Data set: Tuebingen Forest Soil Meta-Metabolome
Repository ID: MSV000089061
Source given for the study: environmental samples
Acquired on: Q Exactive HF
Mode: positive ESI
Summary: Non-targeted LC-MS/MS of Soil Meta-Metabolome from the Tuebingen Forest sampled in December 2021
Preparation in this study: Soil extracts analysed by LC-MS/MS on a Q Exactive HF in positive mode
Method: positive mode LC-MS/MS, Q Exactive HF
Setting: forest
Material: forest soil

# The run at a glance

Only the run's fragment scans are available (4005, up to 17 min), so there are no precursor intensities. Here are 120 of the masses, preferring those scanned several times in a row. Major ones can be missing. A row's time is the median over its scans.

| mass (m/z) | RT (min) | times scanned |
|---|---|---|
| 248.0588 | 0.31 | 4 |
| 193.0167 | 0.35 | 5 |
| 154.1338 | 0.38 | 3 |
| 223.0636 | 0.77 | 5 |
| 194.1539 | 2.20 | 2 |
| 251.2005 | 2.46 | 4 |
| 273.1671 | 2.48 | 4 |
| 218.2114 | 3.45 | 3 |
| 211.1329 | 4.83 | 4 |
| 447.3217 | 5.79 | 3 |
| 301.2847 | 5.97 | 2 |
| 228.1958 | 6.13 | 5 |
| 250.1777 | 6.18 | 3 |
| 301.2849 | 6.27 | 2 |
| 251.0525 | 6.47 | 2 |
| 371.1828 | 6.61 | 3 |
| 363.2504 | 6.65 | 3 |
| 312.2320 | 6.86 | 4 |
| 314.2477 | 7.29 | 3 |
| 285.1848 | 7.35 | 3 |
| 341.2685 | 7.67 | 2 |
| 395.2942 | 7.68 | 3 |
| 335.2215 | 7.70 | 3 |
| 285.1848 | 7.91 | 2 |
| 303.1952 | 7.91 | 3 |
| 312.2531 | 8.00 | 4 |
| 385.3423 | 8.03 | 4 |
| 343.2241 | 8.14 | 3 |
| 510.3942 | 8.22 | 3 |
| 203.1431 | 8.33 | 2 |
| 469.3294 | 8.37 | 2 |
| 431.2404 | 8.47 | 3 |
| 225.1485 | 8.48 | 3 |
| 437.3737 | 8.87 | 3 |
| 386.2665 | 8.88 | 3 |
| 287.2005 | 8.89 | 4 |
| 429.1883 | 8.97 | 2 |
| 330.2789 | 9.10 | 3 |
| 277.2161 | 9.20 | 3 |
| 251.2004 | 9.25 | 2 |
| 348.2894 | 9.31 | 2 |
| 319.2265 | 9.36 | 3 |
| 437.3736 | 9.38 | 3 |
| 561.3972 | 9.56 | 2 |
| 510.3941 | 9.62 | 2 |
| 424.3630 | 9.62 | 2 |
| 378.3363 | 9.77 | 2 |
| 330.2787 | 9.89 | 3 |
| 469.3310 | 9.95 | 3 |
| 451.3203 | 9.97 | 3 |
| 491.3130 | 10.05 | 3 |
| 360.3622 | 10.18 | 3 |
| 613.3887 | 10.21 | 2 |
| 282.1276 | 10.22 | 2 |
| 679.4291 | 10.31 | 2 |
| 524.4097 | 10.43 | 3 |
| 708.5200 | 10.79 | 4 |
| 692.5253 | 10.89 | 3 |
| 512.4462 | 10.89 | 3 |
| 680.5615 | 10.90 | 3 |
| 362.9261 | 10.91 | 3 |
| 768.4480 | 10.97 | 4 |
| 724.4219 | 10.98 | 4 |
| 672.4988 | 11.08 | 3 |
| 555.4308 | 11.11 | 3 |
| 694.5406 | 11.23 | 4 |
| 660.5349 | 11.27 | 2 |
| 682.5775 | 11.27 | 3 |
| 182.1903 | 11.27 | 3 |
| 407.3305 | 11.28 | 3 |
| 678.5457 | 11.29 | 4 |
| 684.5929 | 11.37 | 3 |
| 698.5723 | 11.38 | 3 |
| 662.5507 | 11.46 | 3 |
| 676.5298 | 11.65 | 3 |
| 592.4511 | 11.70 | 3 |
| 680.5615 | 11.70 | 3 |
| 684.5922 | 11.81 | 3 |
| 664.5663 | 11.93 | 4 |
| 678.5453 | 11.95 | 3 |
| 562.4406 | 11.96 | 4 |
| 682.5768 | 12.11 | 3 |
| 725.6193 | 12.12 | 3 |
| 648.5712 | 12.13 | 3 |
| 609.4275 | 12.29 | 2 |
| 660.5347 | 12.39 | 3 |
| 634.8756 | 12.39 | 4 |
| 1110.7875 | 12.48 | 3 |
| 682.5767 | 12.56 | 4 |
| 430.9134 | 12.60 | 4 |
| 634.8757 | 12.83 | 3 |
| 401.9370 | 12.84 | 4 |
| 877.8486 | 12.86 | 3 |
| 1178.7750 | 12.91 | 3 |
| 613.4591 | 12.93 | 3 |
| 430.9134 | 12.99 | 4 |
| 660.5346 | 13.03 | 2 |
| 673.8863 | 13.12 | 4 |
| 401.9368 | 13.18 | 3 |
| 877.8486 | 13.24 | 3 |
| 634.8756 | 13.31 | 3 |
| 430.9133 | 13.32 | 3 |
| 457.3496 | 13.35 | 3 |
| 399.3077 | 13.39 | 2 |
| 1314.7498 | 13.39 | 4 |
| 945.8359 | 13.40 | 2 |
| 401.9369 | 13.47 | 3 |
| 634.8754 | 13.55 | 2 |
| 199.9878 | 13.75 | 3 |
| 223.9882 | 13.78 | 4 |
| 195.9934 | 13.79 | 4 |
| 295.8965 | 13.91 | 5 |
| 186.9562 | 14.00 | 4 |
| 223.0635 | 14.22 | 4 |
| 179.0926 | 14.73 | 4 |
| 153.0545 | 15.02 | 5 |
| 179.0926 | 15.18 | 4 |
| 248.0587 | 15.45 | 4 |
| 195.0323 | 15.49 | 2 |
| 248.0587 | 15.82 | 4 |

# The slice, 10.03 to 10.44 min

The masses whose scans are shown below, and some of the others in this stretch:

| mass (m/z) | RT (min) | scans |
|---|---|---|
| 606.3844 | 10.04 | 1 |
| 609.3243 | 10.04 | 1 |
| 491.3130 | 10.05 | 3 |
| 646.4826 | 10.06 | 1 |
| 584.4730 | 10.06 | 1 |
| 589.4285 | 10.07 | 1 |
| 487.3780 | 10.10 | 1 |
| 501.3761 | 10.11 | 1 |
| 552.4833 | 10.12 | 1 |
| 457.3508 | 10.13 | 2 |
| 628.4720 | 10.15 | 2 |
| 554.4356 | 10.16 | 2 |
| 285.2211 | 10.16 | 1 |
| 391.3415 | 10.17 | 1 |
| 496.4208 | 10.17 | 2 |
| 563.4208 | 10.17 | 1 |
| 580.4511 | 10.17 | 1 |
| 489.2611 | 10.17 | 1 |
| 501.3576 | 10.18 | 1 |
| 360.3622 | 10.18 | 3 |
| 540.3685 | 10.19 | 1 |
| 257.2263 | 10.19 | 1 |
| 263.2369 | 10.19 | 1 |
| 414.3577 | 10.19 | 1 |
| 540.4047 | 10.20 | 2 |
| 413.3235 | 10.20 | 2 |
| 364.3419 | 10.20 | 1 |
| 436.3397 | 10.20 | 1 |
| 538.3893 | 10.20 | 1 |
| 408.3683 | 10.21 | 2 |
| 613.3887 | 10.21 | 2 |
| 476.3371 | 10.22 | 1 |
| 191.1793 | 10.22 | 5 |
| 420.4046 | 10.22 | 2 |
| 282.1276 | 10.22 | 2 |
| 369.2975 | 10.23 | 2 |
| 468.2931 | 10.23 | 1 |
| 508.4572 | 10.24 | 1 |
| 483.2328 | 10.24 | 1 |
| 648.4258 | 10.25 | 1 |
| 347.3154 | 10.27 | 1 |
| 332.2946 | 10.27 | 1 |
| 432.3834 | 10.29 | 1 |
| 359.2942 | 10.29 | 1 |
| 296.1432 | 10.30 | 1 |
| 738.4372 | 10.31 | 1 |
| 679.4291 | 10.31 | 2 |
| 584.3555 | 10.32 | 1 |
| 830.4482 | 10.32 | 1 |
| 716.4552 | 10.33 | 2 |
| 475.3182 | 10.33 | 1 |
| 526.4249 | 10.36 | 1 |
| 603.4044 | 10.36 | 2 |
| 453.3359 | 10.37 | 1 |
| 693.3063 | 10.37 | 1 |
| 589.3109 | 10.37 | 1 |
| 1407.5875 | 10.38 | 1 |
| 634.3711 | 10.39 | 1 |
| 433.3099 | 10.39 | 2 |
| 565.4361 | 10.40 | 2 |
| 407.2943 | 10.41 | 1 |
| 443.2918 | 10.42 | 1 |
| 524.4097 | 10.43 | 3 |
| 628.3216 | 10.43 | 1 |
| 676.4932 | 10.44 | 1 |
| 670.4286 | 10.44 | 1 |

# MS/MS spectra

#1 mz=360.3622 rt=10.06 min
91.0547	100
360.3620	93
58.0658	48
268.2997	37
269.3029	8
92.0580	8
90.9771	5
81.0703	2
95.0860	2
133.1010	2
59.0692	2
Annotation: Cetalkonium, CCCCCCCCCCCCCCCC[N+](C)(C)Cc1ccccc1 or a close isomer (C25H46N, [M]+). Estimated probability 0.95. Likely class: Benzene and substituted derivatives.
Fragment ions:
58.0658 C3H8N+
91.0547 C7H7+
268.2997 C18H38N+ (C7H8 lost)
360.3620 C25H46N+ precursor

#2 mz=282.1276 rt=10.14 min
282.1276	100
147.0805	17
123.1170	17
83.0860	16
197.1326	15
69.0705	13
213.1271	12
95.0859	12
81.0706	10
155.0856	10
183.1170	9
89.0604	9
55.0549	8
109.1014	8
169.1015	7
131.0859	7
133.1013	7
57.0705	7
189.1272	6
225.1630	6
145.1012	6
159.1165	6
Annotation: Fragments with one fitting formula: 145.1012 C11H13+, 131.0859 C10H11+, 123.1170 C9H15+, 109.1014 C8H13+, 95.0859 C7H11+, 83.0860 C6H11+.

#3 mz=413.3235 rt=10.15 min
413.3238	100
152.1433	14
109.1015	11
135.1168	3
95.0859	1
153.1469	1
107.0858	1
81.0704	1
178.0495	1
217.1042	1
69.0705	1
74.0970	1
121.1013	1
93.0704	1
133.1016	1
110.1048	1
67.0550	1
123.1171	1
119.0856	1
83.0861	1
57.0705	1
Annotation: Ion formula C22H46NaO5+; adduct and structure open. Another ion of the same compound would help confirm this.

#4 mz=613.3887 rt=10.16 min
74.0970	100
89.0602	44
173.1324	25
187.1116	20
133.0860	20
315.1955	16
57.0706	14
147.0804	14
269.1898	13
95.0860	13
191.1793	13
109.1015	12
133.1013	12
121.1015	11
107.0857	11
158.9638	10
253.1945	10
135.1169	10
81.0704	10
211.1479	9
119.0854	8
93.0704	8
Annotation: Fragments with one fitting formula: 173.1324 C13H17+, 147.0804 C10H11O+, 119.0854 C9H11+, 109.1015 C8H13+, 107.0857 C8H11+, 95.0860 C7H11+, 93.0704 C7H9+, 89.0602 C4H9O2+, 81.0704 C6H9+. Possible markers: 89.0602 (polyethylene glycol unit).

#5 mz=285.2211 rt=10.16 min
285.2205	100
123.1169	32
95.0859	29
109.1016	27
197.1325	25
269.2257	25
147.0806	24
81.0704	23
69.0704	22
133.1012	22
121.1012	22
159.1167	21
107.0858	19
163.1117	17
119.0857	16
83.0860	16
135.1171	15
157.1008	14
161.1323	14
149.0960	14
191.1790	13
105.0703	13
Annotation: Ion formula C20H29O+; adduct and structure open. Estimated probability 1.00.
Fragment ions:
69.0704 C5H9+
81.0704 C6H9+
83.0860 C6H11+
95.0859 C7H11+ (C13H18O lost)
105.0703 C8H9+ (C12H20O lost)
107.0858 C8H11+ (C12H18O lost)
109.1016 C8H13+ (C12H16O lost)
119.0857 C9H11+ (C11H18O lost)
123.1169 C9H15+ (C11H14O lost)
147.0806 C10H11O+ (C10H18 lost)
149.0960 C10H13O+ (C10H16 lost)
157.1008 C12H13+ (C8H16O lost)
159.1167 C12H15+ (C8H14O lost)
161.1323 C12H17+ (C8H12O lost)
163.1117 C11H15O+ (C9H14 lost)
191.1790 C14H23+ (C6H6O lost)
197.1325 C15H17+ (C5H12O lost)
285.2205 C20H29O+ precursor

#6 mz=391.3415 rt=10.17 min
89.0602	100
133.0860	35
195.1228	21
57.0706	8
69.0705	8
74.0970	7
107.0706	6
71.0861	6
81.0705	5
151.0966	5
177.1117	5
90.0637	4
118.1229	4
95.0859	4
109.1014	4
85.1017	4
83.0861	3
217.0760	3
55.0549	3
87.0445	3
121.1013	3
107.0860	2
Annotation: Tentatively 2-[2-[2-(2-tetradecoxyethoxy)ethoxy]ethoxy]ethanol, CCCCCCCCCCCCCCOCCOCCOCCOCCO or a related isomer (C22H46O5, [M+H]+). Estimated probability 0.69.
Fragment ions:
57.0706 C4H9+
69.0705 C5H9+
71.0861 C5H11+
81.0705 C6H9+
95.0859 C7H11+
107.0706 C4H11O3+
151.0966 C6H15O4+
195.1228 C8H19O5+ (C14H28 lost)

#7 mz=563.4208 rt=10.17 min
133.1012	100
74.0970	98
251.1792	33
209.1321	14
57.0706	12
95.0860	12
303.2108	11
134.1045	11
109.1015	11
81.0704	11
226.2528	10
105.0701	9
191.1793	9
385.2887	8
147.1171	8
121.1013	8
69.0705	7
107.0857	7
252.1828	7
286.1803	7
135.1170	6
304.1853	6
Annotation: Fragments with one fitting formula: 147.1171 C11H15+, 109.1015 C8H13+, 107.0857 C8H11+, 105.0701 C8H9+, 95.0860 C7H11+, 81.0704 C6H9+, 74.0970 C4H12N+.

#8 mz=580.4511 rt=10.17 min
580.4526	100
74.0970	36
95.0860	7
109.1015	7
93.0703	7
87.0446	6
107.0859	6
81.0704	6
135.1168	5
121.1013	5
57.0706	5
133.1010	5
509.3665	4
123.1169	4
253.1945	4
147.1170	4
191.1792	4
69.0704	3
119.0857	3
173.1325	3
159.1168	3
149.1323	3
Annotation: Fragments with one fitting formula: 173.1325 C13H17+, 159.1168 C12H15+, 149.1323 C11H17+, 147.1170 C11H15+, 123.1169 C9H15+, 119.0857 C9H11+, 109.1015 C8H13+, 107.0859 C8H11+, 95.0860 C7H11+, 93.0703 C7H9+, 87.0446 C4H7O2+, 81.0704 C6H9+, 69.0704 C5H9+.

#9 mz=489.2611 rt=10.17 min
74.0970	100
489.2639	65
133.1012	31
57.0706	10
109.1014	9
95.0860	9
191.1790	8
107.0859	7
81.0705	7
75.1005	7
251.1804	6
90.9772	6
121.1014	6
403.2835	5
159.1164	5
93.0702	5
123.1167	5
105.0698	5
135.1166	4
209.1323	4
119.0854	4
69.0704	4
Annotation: Fragments with one fitting formula: 109.1014 C8H13+, 107.0859 C8H11+, 95.0860 C7H11+.

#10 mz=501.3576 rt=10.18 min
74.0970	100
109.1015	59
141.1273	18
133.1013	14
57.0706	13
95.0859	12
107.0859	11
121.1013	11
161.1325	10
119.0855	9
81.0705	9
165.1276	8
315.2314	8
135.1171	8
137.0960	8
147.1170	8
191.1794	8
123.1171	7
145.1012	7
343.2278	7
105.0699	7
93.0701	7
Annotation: Ion C31H49O5+, likely [M+H]+ of C31H48O5; structure open. Estimated probability 0.73.
Fragment ions:
57.0706 C4H9+
81.0705 C6H9+
93.0701 C7H9+
95.0859 C7H11+
105.0699 C8H9+
107.0859 C8H11+
109.1015 C8H13+
119.0855 C9H11+
123.1171 C9H15+
137.0960 C9H13O+
141.1273 C9H17O+
145.1012 C11H13+
147.1170 C11H15+
161.1325 C12H17+
165.1276 C11H17O+
191.1794 C14H23+
315.2314 C21H31O2+ (C10H18O3 lost)
343.2278 C22H31O3+ (C9H18O2 lost)

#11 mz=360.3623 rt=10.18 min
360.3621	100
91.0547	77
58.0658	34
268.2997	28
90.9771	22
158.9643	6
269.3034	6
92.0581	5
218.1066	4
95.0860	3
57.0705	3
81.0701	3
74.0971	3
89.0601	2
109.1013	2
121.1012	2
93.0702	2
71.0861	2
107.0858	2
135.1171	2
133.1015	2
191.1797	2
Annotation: Cetalkonium, CCCCCCCCCCCCCCCC[N+](C)(C)Cc1ccccc1 or a close isomer (C25H46N, [M]+). Estimated probability 0.92. Likely class: Benzene and substituted derivatives.
Fragment ions:
58.0658 C3H8N+
91.0547 C7H7+
95.0860 C7H11+
268.2997 C18H38N+ (C7H8 lost)
360.3621 C25H46N+ precursor

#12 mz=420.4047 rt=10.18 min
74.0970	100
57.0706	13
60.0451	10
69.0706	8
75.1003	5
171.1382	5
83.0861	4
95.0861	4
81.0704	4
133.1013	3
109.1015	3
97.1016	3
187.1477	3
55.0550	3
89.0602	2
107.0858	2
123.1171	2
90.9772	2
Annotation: Tentative composition C24H54NO4+. The call may need more than this one scan. Estimated probability 0.51.
Fragment ions:
57.0706 C4H9+
69.0706 C5H9+
83.0861 C6H11+
95.0861 C7H11+
171.1382 C10H19O2+

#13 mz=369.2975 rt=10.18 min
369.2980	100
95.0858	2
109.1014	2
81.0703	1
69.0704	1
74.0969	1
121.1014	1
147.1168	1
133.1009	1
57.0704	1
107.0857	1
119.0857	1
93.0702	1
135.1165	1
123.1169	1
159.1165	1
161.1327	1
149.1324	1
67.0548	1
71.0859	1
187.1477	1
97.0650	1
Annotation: Tentative composition C20H42NaO4+. Another ion of the same compound would help confirm this. Estimated probability 0.68.
Fragment ions:
57.0704 C4H9+
67.0548 C5H7+
69.0704 C5H9+
71.0859 C5H11+
81.0703 C6H9+
93.0702 C7H9+
95.0858 C7H11+
97.0650 C6H9O+
107.0857 C8H11+
109.1014 C8H13+
119.0857 C9H11+
123.1169 C9H15+
147.1168 C11H15+
149.1324 C11H17+
161.1327 C12H17+
369.2980 C20H42NaO4+ precursor

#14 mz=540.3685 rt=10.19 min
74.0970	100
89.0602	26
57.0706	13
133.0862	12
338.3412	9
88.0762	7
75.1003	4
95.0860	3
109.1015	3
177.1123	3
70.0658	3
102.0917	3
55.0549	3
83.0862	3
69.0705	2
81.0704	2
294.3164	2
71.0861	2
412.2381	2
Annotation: Tentative composition C33H50NO5+. The call may need more than this one scan. Estimated probability 0.68.
Fragment ions:
57.0706 C4H9+
74.0970 C4H12N+
88.0762 C4H10NO+
338.3412 C22H44NO+
Possible structures for C33H49NO5 [M+H]+ (probability):
14% Phe-DCA, CC(CCC(=O)NC(Cc1ccccc1)C(=O)O)C1CCC2C3CCC4CC(O)CCC4(C)C3CC(O)C12C
86% other

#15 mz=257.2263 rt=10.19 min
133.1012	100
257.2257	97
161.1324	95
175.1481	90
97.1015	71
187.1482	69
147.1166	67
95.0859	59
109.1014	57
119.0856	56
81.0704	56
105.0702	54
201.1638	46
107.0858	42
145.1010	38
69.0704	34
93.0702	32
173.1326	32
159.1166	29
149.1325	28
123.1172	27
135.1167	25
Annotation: Ion formula C19H29+; adduct and structure open. Estimated probability 0.99.
Fragment ions:
69.0704 C5H9+ (C14H20 lost)
81.0704 C6H9+ (C13H20 lost)
93.0702 C7H9+ (C12H20 lost)
95.0859 C7H11+ (C12H18 lost)
97.1015 C7H13+ (C12H16 lost)
105.0702 C8H9+ (C11H20 lost)
107.0858 C8H11+ (C11H18 lost)
109.1014 C8H13+ (C11H16 lost)
119.0856 C9H11+ (C10H18 lost)
123.1172 C9H15+ (C10H14 lost)
145.1010 C11H13+ (C8H16 lost)
147.1166 C11H15+ (C8H14 lost)
149.1325 C11H17+ (C8H12 lost)
159.1166 C12H15+ (C7H14 lost)
161.1324 C12H17+ (C7H12 lost)
173.1326 C13H17+ (C6H12 lost)
175.1481 C13H19+ (C6H10 lost)
187.1482 C14H19+ (C5H10 lost)
201.1638 C15H21+ (C4H8 lost)
257.2257 C19H29+ precursor

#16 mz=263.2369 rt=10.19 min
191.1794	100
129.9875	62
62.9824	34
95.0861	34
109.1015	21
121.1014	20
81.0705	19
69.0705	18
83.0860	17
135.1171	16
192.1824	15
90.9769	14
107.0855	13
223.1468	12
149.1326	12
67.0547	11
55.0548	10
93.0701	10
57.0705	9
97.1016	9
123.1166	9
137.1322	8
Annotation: Tentative composition C18H31O+. Another ion of the same compound would help confirm this. Estimated probability 0.78.
Fragment ions:
55.0548 C4H7+
57.0705 C4H9+
67.0547 C5H7+ (C13H24O lost)
69.0705 C5H9+ (C13H22O lost)
81.0705 C6H9+ (C12H22O lost)
83.0860 C6H11+ (C12H20O lost)
93.0701 C7H9+ (C11H22O lost)
95.0861 C7H11+ (C11H20O lost)
97.1016 C7H13+ (C11H18O lost)
107.0855 C8H11+ (C10H20O lost)
109.1015 C8H13+ (C10H18O lost)
123.1166 C9H15+ (C9H16O lost)
137.1322 C10H17+ (C8H14O lost)
149.1326 C11H17+ (C7H14O lost)
191.1794 C14H23+ (C4H8O lost)

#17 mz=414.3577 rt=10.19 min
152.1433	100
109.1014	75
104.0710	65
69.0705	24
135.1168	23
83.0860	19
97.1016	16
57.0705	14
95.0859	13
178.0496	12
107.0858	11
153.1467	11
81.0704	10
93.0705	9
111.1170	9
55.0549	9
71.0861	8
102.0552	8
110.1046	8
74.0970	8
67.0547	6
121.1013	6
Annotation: Ion formula C24H48NO4+; adduct and structure open. Estimated probability 0.96.
Fragment ions:
55.0549 C4H7+
57.0705 C4H9+
67.0547 C5H7+
69.0705 C5H9+
71.0861 C5H11+
74.0970 C4H12N+
81.0704 C6H9+
83.0860 C6H11+
93.0705 C7H9+
95.0859 C7H11+
97.1016 C7H13+
102.0552 C4H8NO2+
104.0710 C4H10NO2+
107.0858 C8H11+
109.1014 C8H13+
111.1170 C8H15+
152.1433 C10H18N+

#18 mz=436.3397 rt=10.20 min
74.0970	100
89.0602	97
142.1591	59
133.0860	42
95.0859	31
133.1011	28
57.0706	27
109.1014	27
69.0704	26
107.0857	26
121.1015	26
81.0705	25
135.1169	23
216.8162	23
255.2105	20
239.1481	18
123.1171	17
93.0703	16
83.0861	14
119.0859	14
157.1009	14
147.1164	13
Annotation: Ion formula C24H47NNaO4+; adduct and structure open. Another ion of the same compound would help confirm this. Estimated probability 0.94.
Fragment ions:
57.0706 C4H9+
69.0704 C5H9+
74.0970 C4H12N+
81.0705 C6H9+
83.0861 C6H11+
93.0703 C7H9+
95.0859 C7H11+
107.0857 C8H11+
109.1014 C8H13+
119.0859 C9H11+
123.1171 C9H15+
142.1591 C9H20N+
147.1164 C11H15+
157.1009 C12H13+

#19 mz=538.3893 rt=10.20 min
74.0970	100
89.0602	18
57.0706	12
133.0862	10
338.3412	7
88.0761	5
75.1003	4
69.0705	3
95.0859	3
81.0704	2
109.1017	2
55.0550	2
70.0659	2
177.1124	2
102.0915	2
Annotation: Ion formula C34H52NO4+; adduct and structure open. Estimated probability 0.98.
Fragment ions:
57.0706 C4H9+
338.3412 C22H44NO+

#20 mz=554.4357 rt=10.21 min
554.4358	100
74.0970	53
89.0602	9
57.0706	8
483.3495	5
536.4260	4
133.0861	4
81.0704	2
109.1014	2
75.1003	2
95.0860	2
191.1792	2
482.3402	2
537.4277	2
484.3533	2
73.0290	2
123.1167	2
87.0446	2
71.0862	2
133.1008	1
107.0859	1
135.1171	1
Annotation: Fragments with one fitting formula: 89.0602 C4H9O2+. Possible markers: 89.0602 (polyethylene glycol unit).

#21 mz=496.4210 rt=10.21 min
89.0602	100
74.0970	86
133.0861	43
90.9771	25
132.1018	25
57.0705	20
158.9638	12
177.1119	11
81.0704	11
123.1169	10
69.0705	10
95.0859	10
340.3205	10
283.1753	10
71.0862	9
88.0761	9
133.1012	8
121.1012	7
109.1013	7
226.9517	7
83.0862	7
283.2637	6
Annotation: Ion formula C26H58NO7+; adduct and structure open. Estimated probability 0.96.
Fragment ions:
57.0705 C4H9+
69.0705 C5H9+
71.0862 C5H11+
81.0704 C6H9+
83.0862 C6H11+
95.0859 C7H11+
109.1013 C8H13+
123.1169 C9H15+
283.1753 C12H27O7+

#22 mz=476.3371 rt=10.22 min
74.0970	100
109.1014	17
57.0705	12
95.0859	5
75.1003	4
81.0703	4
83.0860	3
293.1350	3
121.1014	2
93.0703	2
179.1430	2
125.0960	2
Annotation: Tentative composition C28H46NO5+. Estimated probability 0.65.
Fragment ions:
57.0705 C4H9+
74.0970 C4H12N+
95.0859 C7H11+
109.1014 C8H13+

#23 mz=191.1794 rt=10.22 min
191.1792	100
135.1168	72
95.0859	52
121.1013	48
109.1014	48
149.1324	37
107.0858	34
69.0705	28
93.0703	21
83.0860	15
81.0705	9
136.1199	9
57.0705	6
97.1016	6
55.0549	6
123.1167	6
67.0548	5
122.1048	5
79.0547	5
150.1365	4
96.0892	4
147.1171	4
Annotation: Ion formula C14H23+; adduct and structure open. Estimated probability 1.00.
Fragment ions:
55.0549 C4H7+ (C10H16 lost)
57.0705 C4H9+ (C10H14 lost)
67.0548 C5H7+ (C9H16 lost)
69.0705 C5H9+ (C9H14 lost)
79.0547 C6H7+ (C8H16 lost)
81.0705 C6H9+ (C8H14 lost)
83.0860 C6H11+ (C8H12 lost)
93.0703 C7H9+ (C7H14 lost)
95.0859 C7H11+ (C7H12 lost)
97.1016 C7H13+ (C7H10 lost)
107.0858 C8H11+ (C6H12 lost)
109.1014 C8H13+ (C6H10 lost)
123.1167 C9H15+ (C5H8 lost)
147.1171 C11H15+ (C3H8 lost)
149.1324 C11H17+ (C3H6 lost)
191.1792 C14H23+ precursor

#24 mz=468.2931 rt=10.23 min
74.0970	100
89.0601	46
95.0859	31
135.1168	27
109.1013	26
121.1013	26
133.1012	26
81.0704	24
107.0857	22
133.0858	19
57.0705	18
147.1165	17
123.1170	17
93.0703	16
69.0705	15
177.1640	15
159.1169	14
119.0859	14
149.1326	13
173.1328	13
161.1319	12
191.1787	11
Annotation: Fragments with one fitting formula: 173.1328 C13H17+, 159.1169 C12H15+, 149.1326 C11H17+, 123.1170 C9H15+, 119.0859 C9H11+, 109.1013 C8H13+, 107.0857 C8H11+, 95.0859 C7H11+, 93.0703 C7H9+, 89.0601 C4H9O2+, 81.0704 C6H9+. Possible markers: 89.0601 (polyethylene glycol unit).

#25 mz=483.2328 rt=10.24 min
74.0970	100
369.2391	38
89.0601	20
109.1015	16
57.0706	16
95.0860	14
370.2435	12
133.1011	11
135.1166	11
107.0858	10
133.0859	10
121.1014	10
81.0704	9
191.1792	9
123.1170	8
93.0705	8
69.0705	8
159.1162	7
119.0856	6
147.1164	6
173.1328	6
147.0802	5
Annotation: Fragments with one fitting formula: 173.1328 C13H17+, 147.0802 C10H11O+, 123.1170 C9H15+, 119.0856 C9H11+, 109.1015 C8H13+, 107.0858 C8H11+, 95.0860 C7H11+, 89.0601 C4H9O2+, 81.0704 C6H9+. Possible markers: 89.0601 (polyethylene glycol unit).

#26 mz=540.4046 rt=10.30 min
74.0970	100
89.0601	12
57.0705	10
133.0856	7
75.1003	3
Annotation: Ion formula C34H54NO4+; adduct and structure open. Estimated probability 0.93.
Fragment ions:
57.0705 C4H9+
74.0970 C4H12N+

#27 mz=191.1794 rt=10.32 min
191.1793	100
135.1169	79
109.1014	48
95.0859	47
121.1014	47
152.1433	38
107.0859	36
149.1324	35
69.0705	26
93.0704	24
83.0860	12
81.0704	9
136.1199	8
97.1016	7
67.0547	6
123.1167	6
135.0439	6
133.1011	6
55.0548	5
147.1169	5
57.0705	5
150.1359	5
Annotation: Ion formula C14H23+; adduct and structure open. Estimated probability 1.00.
Fragment ions:
55.0548 C4H7+ (C10H16 lost)
57.0705 C4H9+ (C10H14 lost)
67.0547 C5H7+ (C9H16 lost)
69.0705 C5H9+ (C9H14 lost)
81.0704 C6H9+ (C8H14 lost)
83.0860 C6H11+ (C8H12 lost)
93.0704 C7H9+ (C7H14 lost)
95.0859 C7H11+ (C7H12 lost)
97.1016 C7H13+ (C7H10 lost)
107.0859 C8H11+ (C6H12 lost)
109.1014 C8H13+ (C6H10 lost)
123.1167 C9H15+ (C5H8 lost)
147.1169 C11H15+ (C3H8 lost)
149.1324 C11H17+ (C3H6 lost)
191.1793 C14H23+ precursor

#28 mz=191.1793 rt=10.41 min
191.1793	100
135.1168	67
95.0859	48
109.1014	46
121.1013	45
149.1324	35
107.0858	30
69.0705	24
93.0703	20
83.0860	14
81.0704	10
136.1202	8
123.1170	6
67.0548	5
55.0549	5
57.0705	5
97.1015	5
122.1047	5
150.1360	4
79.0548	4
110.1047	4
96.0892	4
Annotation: Ion formula C14H23+; adduct and structure open. Estimated probability 1.00.
Fragment ions:
55.0549 C4H7+ (C10H16 lost)
57.0705 C4H9+ (C10H14 lost)
67.0548 C5H7+ (C9H16 lost)
69.0705 C5H9+ (C9H14 lost)
79.0548 C6H7+ (C8H16 lost)
81.0704 C6H9+ (C8H14 lost)
83.0860 C6H11+ (C8H12 lost)
93.0703 C7H9+ (C7H14 lost)
95.0859 C7H11+ (C7H12 lost)
97.1015 C7H13+ (C7H10 lost)
107.0858 C8H11+ (C6H12 lost)
109.1014 C8H13+ (C6H10 lost)
123.1170 C9H15+ (C5H8 lost)
149.1324 C11H17+ (C3H6 lost)
191.1793 C14H23+ precursor

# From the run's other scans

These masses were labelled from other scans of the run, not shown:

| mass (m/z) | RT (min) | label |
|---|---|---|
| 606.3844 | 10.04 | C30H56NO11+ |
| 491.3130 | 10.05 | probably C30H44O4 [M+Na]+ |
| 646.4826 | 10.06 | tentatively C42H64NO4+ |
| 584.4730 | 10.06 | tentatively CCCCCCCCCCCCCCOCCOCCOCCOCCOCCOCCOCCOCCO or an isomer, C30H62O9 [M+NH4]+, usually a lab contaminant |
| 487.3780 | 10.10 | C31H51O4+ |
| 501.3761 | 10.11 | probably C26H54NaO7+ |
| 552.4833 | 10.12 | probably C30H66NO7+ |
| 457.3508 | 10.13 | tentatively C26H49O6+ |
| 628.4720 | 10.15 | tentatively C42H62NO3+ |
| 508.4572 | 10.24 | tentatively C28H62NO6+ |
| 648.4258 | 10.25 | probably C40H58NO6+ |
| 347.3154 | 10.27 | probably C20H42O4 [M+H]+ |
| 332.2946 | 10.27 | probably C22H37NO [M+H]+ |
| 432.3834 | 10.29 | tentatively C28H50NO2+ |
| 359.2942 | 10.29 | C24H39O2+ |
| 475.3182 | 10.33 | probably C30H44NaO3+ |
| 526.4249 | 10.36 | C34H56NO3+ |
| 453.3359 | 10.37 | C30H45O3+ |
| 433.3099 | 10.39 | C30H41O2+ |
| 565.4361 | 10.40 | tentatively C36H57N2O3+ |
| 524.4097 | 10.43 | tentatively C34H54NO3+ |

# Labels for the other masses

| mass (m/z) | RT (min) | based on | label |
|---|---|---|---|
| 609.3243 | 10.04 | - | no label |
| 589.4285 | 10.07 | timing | probably [M+Na]+ of the molecule that gives 584.4730 (tentatively CCCCCCCCCCCCCCOCCOCCOCCOCCOCCOCCOCCOCCO or an isomer), usually a lab contaminant |
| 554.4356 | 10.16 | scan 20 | no label |
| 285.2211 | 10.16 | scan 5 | C20H29O+ |
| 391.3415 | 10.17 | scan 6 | tentatively 2-[2-[2-(2-tetradecoxyethoxy)ethoxy]ethoxy]ethanol or an isomer, C22H46O5 [M+H]+, usually a lab contaminant |
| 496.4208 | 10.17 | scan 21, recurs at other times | C26H58NO7+ (perhaps background, or a peak's tail) |
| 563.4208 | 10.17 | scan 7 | no label |
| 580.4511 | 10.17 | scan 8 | no label |
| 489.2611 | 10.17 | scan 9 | no label |
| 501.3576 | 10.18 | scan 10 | probably C31H48O5 [M+H]+ |
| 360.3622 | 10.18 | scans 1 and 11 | Cetalkonium or an isomer, C25H46N [M]+, usually a lab contaminant |
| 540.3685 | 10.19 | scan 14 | tentatively C33H50NO5+ |
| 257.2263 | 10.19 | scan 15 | C19H29+ |
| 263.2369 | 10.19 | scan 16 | tentatively C18H31O+ |
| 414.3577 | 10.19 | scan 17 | C24H48NO4+ |
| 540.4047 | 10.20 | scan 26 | C34H54NO4+ |
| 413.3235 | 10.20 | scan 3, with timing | probably [M+Na]+ of the molecule that gives 391.3415 (C22H46O5), usually a lab contaminant |
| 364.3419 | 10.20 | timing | probably [M+NH4]+ of the molecule that gives 347.3154 (C20H42O4) |
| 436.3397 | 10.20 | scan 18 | probably C24H47NNaO4+ |
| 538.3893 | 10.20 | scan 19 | C34H52NO4+ |
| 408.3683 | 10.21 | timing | probably [M+NH4]+ of the molecule that gives 391.3415 (C22H46O5), usually a lab contaminant |
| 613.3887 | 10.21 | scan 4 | no label |
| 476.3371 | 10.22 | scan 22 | tentatively C28H46NO5+ |
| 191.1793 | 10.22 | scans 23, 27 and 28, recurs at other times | C14H23+ (perhaps background, or a peak's tail) |
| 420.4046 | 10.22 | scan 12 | tentatively C24H54NO4+ |
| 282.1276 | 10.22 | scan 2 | no label |
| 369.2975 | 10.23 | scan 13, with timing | probably [M+Na]+ of the molecule that gives 347.3154 (C20H42O4) |
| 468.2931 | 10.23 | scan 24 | no label |
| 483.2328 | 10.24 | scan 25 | no label |
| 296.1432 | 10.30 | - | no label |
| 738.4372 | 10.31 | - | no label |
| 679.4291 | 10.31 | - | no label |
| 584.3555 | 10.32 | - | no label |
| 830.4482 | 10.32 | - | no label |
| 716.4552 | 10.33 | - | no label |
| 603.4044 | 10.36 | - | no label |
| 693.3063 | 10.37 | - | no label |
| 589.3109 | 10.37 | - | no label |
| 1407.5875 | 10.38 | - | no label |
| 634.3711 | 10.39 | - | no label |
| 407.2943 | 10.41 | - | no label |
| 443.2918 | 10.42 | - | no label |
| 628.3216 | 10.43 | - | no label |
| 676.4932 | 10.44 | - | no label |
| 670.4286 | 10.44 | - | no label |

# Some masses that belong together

- At 10.06 min, 2 masses probably come from one molecule, tentatively CCCCCCCCCCCCCCOCCOCCOCCOCCOCCOCCOCCOCCO or an isomer (C30H62O9), usually a lab contaminant: 584.4730 [M+NH4]+ and 589.4285 [M+Na]+.
- At 10.17 min, 3 masses probably come from one molecule, tentatively 2-[2-[2-(2-tetradecoxyethoxy)ethoxy]ethoxy]ethanol or an isomer (C22H46O5), usually a lab contaminant: 391.3415 [M+H]+, 413.3235 [M+Na]+ and 408.3683 [M+NH4]+.
- At 10.27 min, 3 masses probably come from one molecule, C20H42O4: 347.3154 [M+H]+, 369.2975 [M+Na]+ and 364.3419 [M+NH4]+.